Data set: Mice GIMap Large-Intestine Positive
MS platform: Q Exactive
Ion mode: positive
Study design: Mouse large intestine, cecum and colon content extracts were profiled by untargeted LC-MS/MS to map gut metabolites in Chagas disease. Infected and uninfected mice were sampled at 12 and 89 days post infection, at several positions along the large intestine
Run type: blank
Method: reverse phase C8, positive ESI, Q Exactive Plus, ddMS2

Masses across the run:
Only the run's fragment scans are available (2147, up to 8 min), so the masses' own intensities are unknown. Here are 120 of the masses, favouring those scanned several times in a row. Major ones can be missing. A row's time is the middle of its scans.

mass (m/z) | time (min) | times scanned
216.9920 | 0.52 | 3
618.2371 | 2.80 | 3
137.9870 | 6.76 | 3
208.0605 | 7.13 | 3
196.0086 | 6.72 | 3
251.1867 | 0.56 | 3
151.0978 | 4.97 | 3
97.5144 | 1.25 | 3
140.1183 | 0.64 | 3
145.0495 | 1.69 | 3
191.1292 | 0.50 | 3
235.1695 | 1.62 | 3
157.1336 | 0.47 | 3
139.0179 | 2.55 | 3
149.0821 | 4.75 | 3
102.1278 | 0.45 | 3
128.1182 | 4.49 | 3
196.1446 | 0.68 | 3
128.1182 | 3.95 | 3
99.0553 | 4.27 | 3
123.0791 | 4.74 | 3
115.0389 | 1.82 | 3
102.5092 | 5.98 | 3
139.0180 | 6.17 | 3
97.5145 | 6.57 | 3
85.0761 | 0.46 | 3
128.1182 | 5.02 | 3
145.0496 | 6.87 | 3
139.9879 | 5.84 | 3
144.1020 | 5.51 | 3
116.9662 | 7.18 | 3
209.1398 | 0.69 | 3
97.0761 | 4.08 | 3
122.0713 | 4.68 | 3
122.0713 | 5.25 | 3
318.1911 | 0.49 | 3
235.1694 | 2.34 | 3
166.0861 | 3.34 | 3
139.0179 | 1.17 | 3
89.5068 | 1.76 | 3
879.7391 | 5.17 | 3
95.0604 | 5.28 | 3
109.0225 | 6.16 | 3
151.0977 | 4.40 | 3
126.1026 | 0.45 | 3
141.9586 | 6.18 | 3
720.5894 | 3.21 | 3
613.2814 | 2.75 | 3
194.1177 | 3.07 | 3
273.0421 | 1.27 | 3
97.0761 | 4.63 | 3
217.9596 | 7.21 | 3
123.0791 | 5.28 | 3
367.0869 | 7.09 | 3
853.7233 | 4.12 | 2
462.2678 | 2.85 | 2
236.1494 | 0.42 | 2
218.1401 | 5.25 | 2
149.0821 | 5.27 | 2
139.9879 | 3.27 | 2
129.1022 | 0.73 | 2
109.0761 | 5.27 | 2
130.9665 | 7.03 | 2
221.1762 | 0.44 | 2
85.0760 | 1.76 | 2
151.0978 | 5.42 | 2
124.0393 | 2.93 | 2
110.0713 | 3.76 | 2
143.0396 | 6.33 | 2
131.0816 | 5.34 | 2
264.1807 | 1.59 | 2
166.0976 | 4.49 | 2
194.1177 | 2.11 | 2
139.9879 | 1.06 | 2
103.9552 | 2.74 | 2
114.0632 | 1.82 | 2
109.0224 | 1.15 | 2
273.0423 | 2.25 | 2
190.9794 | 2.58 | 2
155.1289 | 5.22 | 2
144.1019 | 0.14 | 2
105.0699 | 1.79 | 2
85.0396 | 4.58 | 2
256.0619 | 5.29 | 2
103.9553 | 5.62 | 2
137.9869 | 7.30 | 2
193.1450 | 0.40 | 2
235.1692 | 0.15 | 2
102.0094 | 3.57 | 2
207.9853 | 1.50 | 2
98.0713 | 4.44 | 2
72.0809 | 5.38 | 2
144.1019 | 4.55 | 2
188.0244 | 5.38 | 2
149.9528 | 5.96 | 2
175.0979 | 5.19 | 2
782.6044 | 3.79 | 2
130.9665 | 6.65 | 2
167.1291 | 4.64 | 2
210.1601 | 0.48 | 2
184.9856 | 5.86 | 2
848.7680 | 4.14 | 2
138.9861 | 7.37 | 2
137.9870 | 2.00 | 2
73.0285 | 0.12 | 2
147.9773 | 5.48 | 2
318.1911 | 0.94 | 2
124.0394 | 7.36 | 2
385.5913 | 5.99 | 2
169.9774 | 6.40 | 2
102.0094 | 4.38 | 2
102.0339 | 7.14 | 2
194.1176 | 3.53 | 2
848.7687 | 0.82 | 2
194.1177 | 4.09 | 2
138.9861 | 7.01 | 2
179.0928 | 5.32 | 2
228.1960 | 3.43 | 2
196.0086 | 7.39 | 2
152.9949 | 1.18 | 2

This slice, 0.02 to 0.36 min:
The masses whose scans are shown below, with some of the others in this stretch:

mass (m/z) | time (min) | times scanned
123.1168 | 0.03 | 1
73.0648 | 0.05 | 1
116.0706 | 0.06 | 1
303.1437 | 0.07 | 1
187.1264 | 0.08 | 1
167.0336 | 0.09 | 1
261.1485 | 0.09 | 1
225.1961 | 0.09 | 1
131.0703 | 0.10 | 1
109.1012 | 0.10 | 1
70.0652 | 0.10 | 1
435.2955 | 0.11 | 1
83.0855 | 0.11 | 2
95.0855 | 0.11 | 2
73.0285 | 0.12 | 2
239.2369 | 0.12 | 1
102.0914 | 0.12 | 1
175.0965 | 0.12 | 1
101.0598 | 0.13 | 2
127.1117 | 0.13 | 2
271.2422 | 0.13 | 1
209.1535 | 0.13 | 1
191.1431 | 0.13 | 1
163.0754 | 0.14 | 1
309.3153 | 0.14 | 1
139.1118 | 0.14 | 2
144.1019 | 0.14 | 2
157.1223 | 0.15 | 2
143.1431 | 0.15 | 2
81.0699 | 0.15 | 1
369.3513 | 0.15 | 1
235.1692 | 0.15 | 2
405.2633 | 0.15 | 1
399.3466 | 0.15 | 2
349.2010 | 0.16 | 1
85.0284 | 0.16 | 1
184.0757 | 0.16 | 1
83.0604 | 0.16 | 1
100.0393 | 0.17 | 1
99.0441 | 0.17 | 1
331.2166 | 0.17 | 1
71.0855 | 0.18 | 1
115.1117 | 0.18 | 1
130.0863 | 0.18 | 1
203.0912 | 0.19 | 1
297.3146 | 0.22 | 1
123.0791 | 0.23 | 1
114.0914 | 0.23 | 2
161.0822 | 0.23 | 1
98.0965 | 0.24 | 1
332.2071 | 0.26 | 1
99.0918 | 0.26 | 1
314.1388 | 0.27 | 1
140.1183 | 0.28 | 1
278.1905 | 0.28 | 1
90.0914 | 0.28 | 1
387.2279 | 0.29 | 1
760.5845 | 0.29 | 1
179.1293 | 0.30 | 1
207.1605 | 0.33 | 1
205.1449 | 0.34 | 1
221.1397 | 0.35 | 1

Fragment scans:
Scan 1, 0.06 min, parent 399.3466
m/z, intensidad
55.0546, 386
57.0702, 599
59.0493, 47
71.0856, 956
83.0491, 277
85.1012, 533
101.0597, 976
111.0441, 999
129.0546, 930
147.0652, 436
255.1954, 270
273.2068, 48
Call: C24H47O4+; most likely C24H46O4 as [M+H]+. No structure assigned. (p = 0.99).
Ranked candidates for C24H46O4 [M+H]+:
bis(7-methyloctyl) hexanedioate, CC(C)CCCCCCOC(=O)CCCCC(=O)OCCCCCCC(C)C: 0.16
dinonyl hexanedioate, CCCCCCCCCOC(=O)CCCCC(=O)OCCCCCCCCC: 0.03
other: 0.81
Peaks:
55.0546 = C4H7+
57.0702 = C4H9+
59.0493 = C3H7O+
71.0856 = C5H11+
83.0491 = C5H7O+
85.1012 = C6H13+
101.0597 = C5H9O2+
111.0441 = C6H7O2+
129.0546 = C6H9O3+
147.0652 = C6H11O4+
255.1954 = C15H27O3+ loss of C9H20O
273.2068 = C15H29O4+ loss of C9H18

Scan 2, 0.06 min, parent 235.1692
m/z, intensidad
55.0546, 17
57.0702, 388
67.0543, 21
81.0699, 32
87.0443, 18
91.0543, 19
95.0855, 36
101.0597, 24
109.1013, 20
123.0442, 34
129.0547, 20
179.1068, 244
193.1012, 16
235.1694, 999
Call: Tentatively 3,5-Ditert-butyl-4-hydroxybenzaldehyde, CC(C)(C)c1cc(C=O)cc(C(C)(C)C)c1O (C15H22O2, [M+H]+). (p = 0.52).
Ranked candidates for C15H22O2 [M+H]+:
3,5-Ditert-butyl-4-hydroxybenzaldehyde, CC(C)(C)c1cc(C=O)cc(C(C)(C)C)c1O: 0.52
3,5-Di-tert-butylsalicylaldehyde, CC(C)(C)c1cc(C=O)c(O)c(C(C)(C)C)c1: 0.12
other: 0.36
Peaks:
55.0546 = C4H7+ loss of C11H16O2
57.0702 = C4H9+ loss of C11H14O2
67.0543 = C5H7+ loss of C10H16O2
81.0699 = C6H9+ loss of C9H14O2
87.0443 = C4H7O2+ loss of C11H16
91.0543 = C7H7+ loss of C8H16O2
95.0855 = C7H11+ loss of C8H12O2
101.0597 = C5H9O2+ loss of C10H14
109.1013 = C8H13+ loss of C7H10O2
123.0442 = C7H7O2+ loss of C8H16
179.1068 = C11H15O2+ loss of C4H8
235.1694 = C15H23O2+ precursor

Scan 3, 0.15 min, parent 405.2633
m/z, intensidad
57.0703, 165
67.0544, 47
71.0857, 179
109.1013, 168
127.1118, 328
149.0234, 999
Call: C24H37O5+; most likely C24H36O5 as [M+H]+. No structure assigned. (p = 0.71).
Peaks:
57.0703 = C4H9+
67.0544 = C5H7+
71.0857 = C5H11+
109.1013 = C8H13+
127.1118 = C8H15O+
149.0234 = C8H5O3+

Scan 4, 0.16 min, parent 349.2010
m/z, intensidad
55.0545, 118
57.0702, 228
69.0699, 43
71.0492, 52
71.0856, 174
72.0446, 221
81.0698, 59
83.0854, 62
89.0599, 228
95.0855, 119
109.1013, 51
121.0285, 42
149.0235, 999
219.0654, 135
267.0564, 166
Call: Small ions: 109.1013 C8H13+, 95.0855 C7H11+, 89.0599 C4H9O2+, 83.0854 C6H11+, 81.0698 C6H9+, 72.0446 C3H6NO+, 71.0856 C5H11+, 71.0492 C4H7O+, 57.0702 C4H9+, 55.0545 C4H7+. Possible markers: 89.0599 (polyethylene glycol unit).

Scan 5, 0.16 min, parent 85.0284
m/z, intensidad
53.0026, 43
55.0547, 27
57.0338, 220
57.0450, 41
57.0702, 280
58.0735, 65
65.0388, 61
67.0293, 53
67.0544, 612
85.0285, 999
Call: C4H5O2+; most likely C4H4O2 as [M+H]+. No structure assigned.

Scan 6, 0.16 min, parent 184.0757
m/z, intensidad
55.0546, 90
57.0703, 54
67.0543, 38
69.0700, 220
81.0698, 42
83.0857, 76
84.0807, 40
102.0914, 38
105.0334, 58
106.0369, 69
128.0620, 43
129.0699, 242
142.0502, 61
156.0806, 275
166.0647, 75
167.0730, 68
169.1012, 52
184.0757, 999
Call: Composition C12H10NO+; not identified further.

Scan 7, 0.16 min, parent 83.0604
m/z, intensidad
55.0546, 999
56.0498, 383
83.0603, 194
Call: C4H7N2+; most likely C4H6N2 as [M+H]+. No structure assigned.

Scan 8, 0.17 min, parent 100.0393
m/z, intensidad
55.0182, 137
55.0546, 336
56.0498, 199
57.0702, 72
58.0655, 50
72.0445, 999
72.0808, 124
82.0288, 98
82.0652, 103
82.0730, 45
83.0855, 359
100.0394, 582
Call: Tentatively Succinimide, O=C1CCC(=O)N1 (C4H5NO2, [M+H]+). (p = 0.55).
Ranked candidates for C4H5NO2 [M+H]+:
Succinimide, O=C1CCC(=O)N1: 0.55
5-iminooxolan-2-one, N=C1CCC(=O)O1: 0.12
other: 0.33
Peaks:
55.0182 = C3H3O+ loss of CH3NO
56.0498 = C3H6N+ loss of CO2
72.0445 = C3H6NO+ loss of CO
82.0288 = C4H4NO+ loss of H2O
100.0394 = C4H6NO2+ precursor

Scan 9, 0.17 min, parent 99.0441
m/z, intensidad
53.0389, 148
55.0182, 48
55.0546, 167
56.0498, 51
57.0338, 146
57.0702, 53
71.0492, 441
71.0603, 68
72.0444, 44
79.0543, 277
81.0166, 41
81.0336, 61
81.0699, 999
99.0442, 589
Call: C5H7O2+; most likely C5H6O2 as [M+H]+. No structure assigned.

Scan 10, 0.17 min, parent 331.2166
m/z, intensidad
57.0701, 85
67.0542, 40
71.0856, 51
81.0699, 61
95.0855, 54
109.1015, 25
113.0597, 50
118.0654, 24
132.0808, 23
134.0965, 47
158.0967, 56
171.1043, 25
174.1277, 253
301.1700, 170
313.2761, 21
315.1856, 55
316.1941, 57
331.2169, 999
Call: Tentatively Leucomalachite green, CN(C)c1ccc(C(c2ccccc2)c2ccc(N(C)C)cc2)cc1 (C23H26N2, [M+H]+). (p = 0.56).
Ranked candidates for C23H26N2 [M+H]+:
Leucomalachite green, CN(C)c1ccc(C(c2ccccc2)c2ccc(N(C)C)cc2)cc1: 0.56
other: 0.44
Peaks:
57.0701 = C4H9+
67.0542 = C5H7+
71.0856 = C5H11+
81.0699 = C6H9+
95.0855 = C7H11+
109.1015 = C8H13+
118.0654 = C8H8N+
132.0808 = C9H10N+ loss of C14H17N
134.0965 = C9H12N+ loss of C14H15N
158.0967 = C11H12N+ loss of C12H15N
174.1277 = C12H16N+ loss of C11H11N
301.1700 = C21H21N2+ loss of C2H6
315.1856 = C22H23N2+ loss of CH4
316.1941 = C22H24N2+•
331.2169 = C23H27N2+ precursor

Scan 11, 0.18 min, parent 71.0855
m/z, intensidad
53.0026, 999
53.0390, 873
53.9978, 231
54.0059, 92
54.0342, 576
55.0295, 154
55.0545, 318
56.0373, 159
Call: Composition C5H11+; not identified further. May be an in-source fragment.

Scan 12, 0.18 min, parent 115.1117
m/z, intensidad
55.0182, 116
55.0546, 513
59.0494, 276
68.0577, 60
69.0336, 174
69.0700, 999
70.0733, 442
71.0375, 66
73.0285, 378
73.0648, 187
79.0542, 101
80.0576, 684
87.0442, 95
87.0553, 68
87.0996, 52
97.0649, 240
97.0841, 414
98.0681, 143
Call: Tentative composition C7H15O+. This spectrum alone may not be enough to confirm it.

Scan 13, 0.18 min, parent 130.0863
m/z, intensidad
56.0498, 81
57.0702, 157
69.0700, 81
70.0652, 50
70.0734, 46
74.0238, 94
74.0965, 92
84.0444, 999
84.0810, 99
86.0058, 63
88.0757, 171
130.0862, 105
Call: Composition C6H12NO2+; not identified further. (p = 1.00). Likely class: Carboxylic acids and derivatives.
Peaks:
56.0498 = C3H6N+ loss of C3H6O2
57.0702 = C4H9+ loss of C2H3NO2
69.0700 = C5H9+ loss of CH3NO2
70.0652 = C4H8N+ loss of C2H4O2
74.0238 = C2H4NO2+ loss of C4H8
74.0965 = C4H12N+ loss of C2O2
84.0444 = C4H6NO+ loss of C2H6O
84.0810 = C5H10N+ loss of CH2O2
88.0757 = C4H10NO+ loss of C2H2O
130.0862 = C6H12NO2+ precursor

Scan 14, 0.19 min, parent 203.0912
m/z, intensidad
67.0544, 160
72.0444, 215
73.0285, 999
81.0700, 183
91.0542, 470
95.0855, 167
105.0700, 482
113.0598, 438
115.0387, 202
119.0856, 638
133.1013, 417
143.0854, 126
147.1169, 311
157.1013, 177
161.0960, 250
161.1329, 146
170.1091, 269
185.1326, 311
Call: Small ions: 133.1013 C10H13+, 115.0387 C5H7O3+, 113.0598 C6H9O2+, 95.0855 C7H11+, 81.0700 C6H9+, 73.0285 C3H5O2+, 72.0444 C3H6NO+, 67.0544 C5H7+.

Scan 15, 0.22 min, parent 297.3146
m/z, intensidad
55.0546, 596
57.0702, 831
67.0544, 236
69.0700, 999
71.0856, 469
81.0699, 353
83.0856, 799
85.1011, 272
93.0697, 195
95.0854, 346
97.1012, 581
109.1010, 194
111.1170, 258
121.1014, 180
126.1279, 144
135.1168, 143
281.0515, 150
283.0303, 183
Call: Composition C20H41O+; not identified further. (p = 1.00).
Peaks:
55.0546 = C4H7+
57.0702 = C4H9+
67.0544 = C5H7+
69.0700 = C5H9+
71.0856 = C5H11+
81.0699 = C6H9+
83.0856 = C6H11+
85.1011 = C6H13+
95.0854 = C7H11+
97.1012 = C7H13+
109.1010 = C8H13+
111.1170 = C8H15+ loss of C12H26O

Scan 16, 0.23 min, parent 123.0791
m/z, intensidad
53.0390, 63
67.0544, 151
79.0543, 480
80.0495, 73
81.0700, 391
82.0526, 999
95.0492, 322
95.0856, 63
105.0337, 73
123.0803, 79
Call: Composition C8H11O+; not identified further. (p = 0.92).
Peaks:
53.0390 = C4H5+ loss of C4H6O
67.0544 = C5H7+ loss of C3H4O
79.0543 = C6H7+ loss of C2H4O
81.0700 = C6H9+ loss of C2H2O
95.0492 = C6H7O+ loss of C2H4
95.0856 = C7H11+ loss of CO
123.0803 = C8H11O+ precursor

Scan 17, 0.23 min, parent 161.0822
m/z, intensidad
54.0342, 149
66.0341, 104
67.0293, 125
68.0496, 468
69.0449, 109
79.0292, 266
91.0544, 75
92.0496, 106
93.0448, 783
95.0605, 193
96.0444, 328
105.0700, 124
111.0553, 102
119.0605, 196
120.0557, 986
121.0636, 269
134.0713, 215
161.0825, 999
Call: Composition C8H9N4+; not identified further. (p = 1.00).
Peaks:
54.0342 = C3H4N+ loss of C5H5N3
66.0341 = C4H4N+ loss of C4H5N3
67.0293 = C3H3N2+ loss of C5H6N2
68.0496 = C4H6N+ loss of C4H3N3
69.0449 = C3H5N2+ loss of C5H4N2
79.0292 = C4H3N2+ loss of C4H6N2
92.0496 = C6H6N+ loss of C2H3N3
93.0448 = C5H5N2+ loss of C3H4N2
95.0605 = C5H7N2+ loss of C3H2N2
119.0605 = C7H7N2+ loss of CH2N2
120.0557 = C6H6N3+ loss of C2H3N
121.0636 = C6H7N3+•
134.0713 = C7H8N3+ loss of HCN
161.0825 = C8H9N4+ precursor

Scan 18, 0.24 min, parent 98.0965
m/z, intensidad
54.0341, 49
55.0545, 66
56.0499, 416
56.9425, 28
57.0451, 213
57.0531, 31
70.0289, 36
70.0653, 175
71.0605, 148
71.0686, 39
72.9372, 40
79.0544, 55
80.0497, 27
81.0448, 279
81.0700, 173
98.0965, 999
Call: C6H12N+; most likely C6H11N as [M+H]+. No structure assigned. (p = 0.84).
Ranked candidates for C6H11N [M+H]+:
2-ethylbutanenitrile, CCC(C#N)CC: 0.06
4-propyl-2,3-dihydroazete, CCCC1=NCC1: 0.05
other: 0.89
Peaks:
54.0341 = C3H4N+ loss of C3H8
55.0545 = C4H7+ loss of C2H5N
56.0499 = C3H6N+ loss of C3H6
70.0653 = C4H8N+ loss of C2H4
81.0700 = C6H9+ loss of NH3
98.0965 = C6H12N+ precursor

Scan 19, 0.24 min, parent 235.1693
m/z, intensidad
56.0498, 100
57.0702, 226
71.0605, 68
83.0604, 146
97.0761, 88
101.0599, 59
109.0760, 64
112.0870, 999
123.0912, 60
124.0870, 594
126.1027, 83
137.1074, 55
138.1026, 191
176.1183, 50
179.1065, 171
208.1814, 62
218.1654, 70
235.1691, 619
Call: Composition C15H23O2+; not identified further. This scan alone may not settle the call.

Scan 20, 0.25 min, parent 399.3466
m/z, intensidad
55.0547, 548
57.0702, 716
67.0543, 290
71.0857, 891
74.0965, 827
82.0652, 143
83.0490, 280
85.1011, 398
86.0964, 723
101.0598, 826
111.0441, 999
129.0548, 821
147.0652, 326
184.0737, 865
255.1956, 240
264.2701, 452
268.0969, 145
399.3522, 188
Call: Small ions: 147.0652 C6H11O4+, 129.0548 C6H9O3+, 111.0441 C6H7O2+, 101.0598 C5H9O2+, 86.0964 C5H12N+, 85.1011 C6H13+, 83.0490 C5H7O+, 82.0652 C5H8N+, 74.0965 C4H12N+, 71.0857 C5H11+, 67.0543 C5H7+, 57.0702 C4H9+, 55.0547 C4H7+.

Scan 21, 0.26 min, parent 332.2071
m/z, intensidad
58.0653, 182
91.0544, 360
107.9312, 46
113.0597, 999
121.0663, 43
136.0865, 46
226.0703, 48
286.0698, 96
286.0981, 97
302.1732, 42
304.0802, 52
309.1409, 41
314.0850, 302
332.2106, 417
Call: Tentative composition C16H30NO6+. This spectrum alone may not be enough to confirm it. (p = 0.74).
Peaks:
91.0544 = C7H7+
113.0597 = C6H9O2+
332.2106 = C16H30NO6+ precursor

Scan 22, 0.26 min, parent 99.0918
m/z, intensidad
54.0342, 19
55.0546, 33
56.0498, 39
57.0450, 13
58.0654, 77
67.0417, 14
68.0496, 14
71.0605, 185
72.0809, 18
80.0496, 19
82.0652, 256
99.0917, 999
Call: Composition C5H11N2+; not identified further. (p = 1.00).
Peaks:
54.0342 = C3H4N+ loss of C2H7N
55.0546 = C4H7+ loss of CH4N2
56.0498 = C3H6N+ loss of C2H5N
57.0450 = C2H5N2+ loss of C3H6
58.0654 = C3H8N+ loss of C2H3N
68.0496 = C4H6N+ loss of CH5N
71.0605 = C3H7N2+ loss of C2H4
72.0809 = C4H10N+ loss of HCN
82.0652 = C5H8N+ loss of NH3
99.0917 = C5H11N2+ precursor

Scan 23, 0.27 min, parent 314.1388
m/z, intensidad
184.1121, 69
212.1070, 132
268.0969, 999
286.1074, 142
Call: Best structure, with high confidence: Coumarin 314, CCOC(=O)c1cc2cc3c4c(c2oc1=O)CCCN4CCC3 (C18H19NO4, [M+H]+). (p = 0.90).
Ranked candidates for C18H19NO4 [M+H]+:
Coumarin 314, CCOC(=O)c1cc2cc3c4c(c2oc1=O)CCCN4CCC3: 0.90
other: 0.10
Peaks:
184.1121 = C13H14N+ loss of C5H6O4
212.1070 = C14H14NO+ loss of C4H6O3
268.0969 = C16H14NO3+ loss of C2H6O
286.1074 = C16H16NO4+ loss of C2H4

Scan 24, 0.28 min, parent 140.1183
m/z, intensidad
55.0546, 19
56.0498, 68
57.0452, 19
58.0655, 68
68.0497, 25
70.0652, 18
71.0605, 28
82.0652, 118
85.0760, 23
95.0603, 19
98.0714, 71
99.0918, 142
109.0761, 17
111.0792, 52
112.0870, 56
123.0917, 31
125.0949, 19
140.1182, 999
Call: Composition C7H14N3+; not identified further. (p = 1.00).
Peaks:
55.0546 = C4H7+ loss of C3H7N3
56.0498 = C3H6N+ loss of C4H8N2
57.0452 = C2H5N2+ loss of C5H9N
58.0655 = C3H8N+ loss of C4H6N2
68.0497 = C4H6N+ loss of C3H8N2
70.0652 = C4H8N+ loss of C3H6N2
71.0605 = C3H7N2+ loss of C4H7N
82.0652 = C5H8N+ loss of C2H6N2
85.0760 = C4H9N2+ loss of C3H5N
95.0603 = C5H7N2+ loss of C2H7N
98.0714 = C4H8N3+ loss of C3H6
99.0918 = C5H11N2+ loss of C2H3N
109.0761 = C6H9N2+ loss of CH5N
112.0870 = C5H10N3+ loss of C2H4
123.0917 = C7H11N2+ loss of NH3
140.1182 = C7H14N3+ precursor

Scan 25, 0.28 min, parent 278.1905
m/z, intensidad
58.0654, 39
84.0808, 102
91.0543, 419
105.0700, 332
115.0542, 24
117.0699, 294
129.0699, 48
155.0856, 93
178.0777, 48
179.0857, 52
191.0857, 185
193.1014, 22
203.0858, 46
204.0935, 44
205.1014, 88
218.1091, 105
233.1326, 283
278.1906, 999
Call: Amitriptyline, C20H23N, [M+H]+, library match (level 2). SMILES CN(C)CCC=C1c2ccccc2CCc2ccccc21. (Benzenoids / Dibenzocycloheptenes).
Peaks:
58.0654 = C3H8N+ dimethyliminium
84.0808 = C5H10N+ loss of C15H14
91.0543 = C7H7+ benzyl/tropylium
105.0700 = C8H9+ loss of C12H15N
115.0542 = C9H7+ loss of C11H17N
117.0699 = C9H9+ loss of C11H15N
129.0699 = C10H9+ loss of C10H15N
155.0856 = C12H11+ loss of C8H13N
178.0777 = C14H10+•
179.0857 = C14H11+ loss of C6H13N
191.0857 = C15H11+ loss of C5H13N
193.1014 = C15H13+ loss of C5H11N
204.0935 = C16H12+•
205.1014 = C16H13+ from *C=C1c2ccccc2CCc2ccccc21
218.1091 = C17H14+•
233.1326 = C18H17+ loss of C2H7N
278.1906 = C20H24N+ precursor

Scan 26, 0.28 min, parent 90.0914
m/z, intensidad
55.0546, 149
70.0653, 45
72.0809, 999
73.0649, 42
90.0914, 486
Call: C4H12NO+; most likely C4H11NO as [M+H]+. No structure assigned. (p = 0.97). Likely class: Organonitrogen compounds.
Ranked candidates for C4H11NO [M+H]+:
Dimethylethanolamine, CN(C)CCO: 0.40
4-Amino-1-butanol, NCCCCO: 0.09
3-aminobutan-2-ol, CC(N)C(C)O: 0.04
other: 0.47
Peaks:
55.0546 = C4H7+ loss of H2O + NH3
72.0809 = C4H10N+ loss of H2O
73.0649 = C4H9O+ loss of NH3
90.0914 = C4H12NO+ precursor

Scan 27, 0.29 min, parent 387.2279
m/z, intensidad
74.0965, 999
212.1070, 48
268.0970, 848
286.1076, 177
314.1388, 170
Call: C22H31N2O4+; most likely C22H30N2O4 as [M+H]+. No structure assigned. (p = 0.89).
Peaks:
74.0965 = C4H12N+
212.1070 = C14H14NO+ loss of C8H17NO3
286.1076 = C16H16NO4+ loss of C6H15N
314.1388 = C18H20NO4+ loss of C4H11N

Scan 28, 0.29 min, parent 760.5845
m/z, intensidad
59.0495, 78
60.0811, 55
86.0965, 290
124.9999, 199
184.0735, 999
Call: phosphatidylcholine; PC 34:1; C42H82NO8P; [M+H]+. Sum composition; the individual chains are not resolved.
Peaks:
59.0495 = C3H7O+
60.0811 = C3H10N+
86.0965 = C5H12N+
124.9999 = C2H6O4P+
184.0735 = C5H15NO4P+

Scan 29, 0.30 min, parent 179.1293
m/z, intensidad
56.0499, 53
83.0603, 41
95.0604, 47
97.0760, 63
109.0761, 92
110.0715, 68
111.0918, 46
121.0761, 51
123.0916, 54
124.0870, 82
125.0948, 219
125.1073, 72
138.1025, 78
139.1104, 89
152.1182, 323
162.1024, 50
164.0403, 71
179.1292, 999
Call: Tentative composition C9H15N4+. (p = 0.57).
Peaks:
56.0499 = C3H6N+ loss of C6H9N3
83.0603 = C4H7N2+ loss of C5H8N2
95.0604 = C5H7N2+ loss of C4H8N2
97.0760 = C5H9N2+ loss of C4H6N2
109.0761 = C6H9N2+ loss of C3H6N2
110.0715 = C5H8N3+ loss of C4H7N
111.0918 = C6H11N2+ loss of C3H4N2
121.0761 = C7H9N2+ loss of C2H6N2
123.0916 = C7H11N2+ loss of C2H4N2
124.0870 = C6H10N3+ loss of C3H5N
125.1073 = C7H13N2+ loss of C2H2N2
138.1025 = C7H12N3+ loss of C2H3N
152.1182 = C8H14N3+ loss of HCN
162.1024 = C9H12N3+ loss of NH3
179.1292 = C9H15N4+ precursor

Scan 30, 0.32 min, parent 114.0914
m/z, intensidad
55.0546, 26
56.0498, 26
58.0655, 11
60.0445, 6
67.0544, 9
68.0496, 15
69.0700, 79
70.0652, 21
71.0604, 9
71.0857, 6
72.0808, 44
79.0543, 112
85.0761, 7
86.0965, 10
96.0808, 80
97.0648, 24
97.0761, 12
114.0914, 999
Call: Composition C6H12NO+; not identified further. (p = 1.00).
Peaks:
55.0546 = C4H7+ loss of C2H5NO
56.0498 = C3H6N+ loss of C3H6O
58.0655 = C3H8N+ loss of C3H4O
60.0445 = C2H6NO+ loss of C4H6
67.0544 = C5H7+ loss of CH5NO
68.0496 = C4H6N+ loss of C2H6O
69.0700 = C5H9+ loss of CH3NO
70.0652 = C4H8N+ loss of C2H4O
71.0857 = C5H11+ loss of HNCO
72.0808 = C4H10N+ loss of C2H2O
79.0543 = C6H7+ loss of H2O + NH3
86.0965 = C5H12N+ loss of CO
96.0808 = C6H10N+ loss of H2O
97.0648 = C6H9O+ loss of NH3
114.0914 = C6H12NO+ precursor

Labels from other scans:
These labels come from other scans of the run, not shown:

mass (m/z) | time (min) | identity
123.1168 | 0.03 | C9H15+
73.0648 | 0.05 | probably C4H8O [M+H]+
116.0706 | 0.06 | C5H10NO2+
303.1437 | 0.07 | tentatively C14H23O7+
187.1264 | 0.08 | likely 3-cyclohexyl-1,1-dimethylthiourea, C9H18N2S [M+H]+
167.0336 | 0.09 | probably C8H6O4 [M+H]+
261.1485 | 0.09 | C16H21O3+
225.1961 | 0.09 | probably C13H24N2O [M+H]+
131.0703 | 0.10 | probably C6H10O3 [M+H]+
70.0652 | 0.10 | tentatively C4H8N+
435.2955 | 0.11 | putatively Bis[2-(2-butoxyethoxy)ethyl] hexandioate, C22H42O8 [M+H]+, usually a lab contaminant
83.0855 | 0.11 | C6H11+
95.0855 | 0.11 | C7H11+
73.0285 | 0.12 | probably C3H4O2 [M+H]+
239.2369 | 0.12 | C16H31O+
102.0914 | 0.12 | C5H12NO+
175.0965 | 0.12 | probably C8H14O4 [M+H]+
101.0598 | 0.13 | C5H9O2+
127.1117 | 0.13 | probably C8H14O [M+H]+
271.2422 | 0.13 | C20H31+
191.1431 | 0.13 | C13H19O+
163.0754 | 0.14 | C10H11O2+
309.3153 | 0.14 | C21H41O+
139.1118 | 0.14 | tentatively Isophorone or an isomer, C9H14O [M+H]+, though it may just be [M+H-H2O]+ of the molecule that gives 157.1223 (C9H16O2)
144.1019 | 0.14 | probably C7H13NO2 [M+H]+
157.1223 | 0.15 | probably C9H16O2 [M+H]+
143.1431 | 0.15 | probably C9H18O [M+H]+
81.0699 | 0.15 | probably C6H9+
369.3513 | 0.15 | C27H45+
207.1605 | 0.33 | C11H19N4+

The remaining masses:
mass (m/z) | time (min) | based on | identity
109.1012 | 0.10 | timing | probably [M+H-H2O]+ of the molecule that gives 127.1117 (C8H14O)
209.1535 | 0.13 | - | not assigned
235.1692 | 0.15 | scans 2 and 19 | tentatively 3,5-Ditert-butyl-4-hydroxybenzaldehyde, C15H22O2 [M+H]+, usually a lab contaminant
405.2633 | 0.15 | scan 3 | probably C24H36O5 [M+H]+
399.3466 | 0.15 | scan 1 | probably C24H46O4 [M+H]+
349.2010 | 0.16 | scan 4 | not assigned
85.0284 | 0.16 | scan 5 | probably C4H4O2 [M+H]+
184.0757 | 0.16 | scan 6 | probably C12H10NO+
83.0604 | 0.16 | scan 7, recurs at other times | probably C4H6N2 [M+H]+ (perhaps background, or a peak's tail)
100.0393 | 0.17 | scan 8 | tentatively Succinimide, C4H5NO2 [M+H]+
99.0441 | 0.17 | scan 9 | probably C5H6O2 [M+H]+
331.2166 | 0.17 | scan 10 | tentatively Leucomalachite green, C23H26N2 [M+H]+
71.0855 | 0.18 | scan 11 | probably C5H11+
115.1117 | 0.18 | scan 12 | tentatively C7H15O+
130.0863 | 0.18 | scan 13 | C6H12NO2+
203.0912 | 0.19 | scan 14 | not assigned
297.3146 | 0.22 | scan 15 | C20H41O+
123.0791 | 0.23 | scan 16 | C8H11O+
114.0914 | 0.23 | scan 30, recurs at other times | C6H12NO+ (perhaps background, or a peak's tail)
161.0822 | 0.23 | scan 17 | C8H9N4+
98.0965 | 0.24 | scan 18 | probably C6H11N [M+H]+
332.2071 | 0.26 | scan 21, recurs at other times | tentatively C16H30NO6+ (perhaps background, or a peak's tail)
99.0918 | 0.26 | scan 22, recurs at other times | C5H11N2+ (perhaps background, or a peak's tail)
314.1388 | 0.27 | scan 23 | Coumarin 314, C18H19NO4 [M+H]+, usually a lab contaminant
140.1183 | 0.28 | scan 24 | C7H14N3+
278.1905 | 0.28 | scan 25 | putatively Amitriptyline, C20H23N [M+H]+
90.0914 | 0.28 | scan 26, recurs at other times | probably C4H11NO [M+H]+ (perhaps background, or a peak's tail)
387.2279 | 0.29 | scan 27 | probably C22H30N2O4 [M+H]+
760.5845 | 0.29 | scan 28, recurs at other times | PC 34:1, C42H82NO8P [M+H]+ (perhaps background, or a peak's tail)
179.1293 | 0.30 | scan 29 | tentatively C9H15N4+
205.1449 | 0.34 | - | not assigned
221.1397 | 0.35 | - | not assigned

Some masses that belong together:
- At 0.13 min, 2 masses probably come from one molecule, C8H14O: 127.1117 [M+H]+ and 109.1012 [M+H-H2O]+.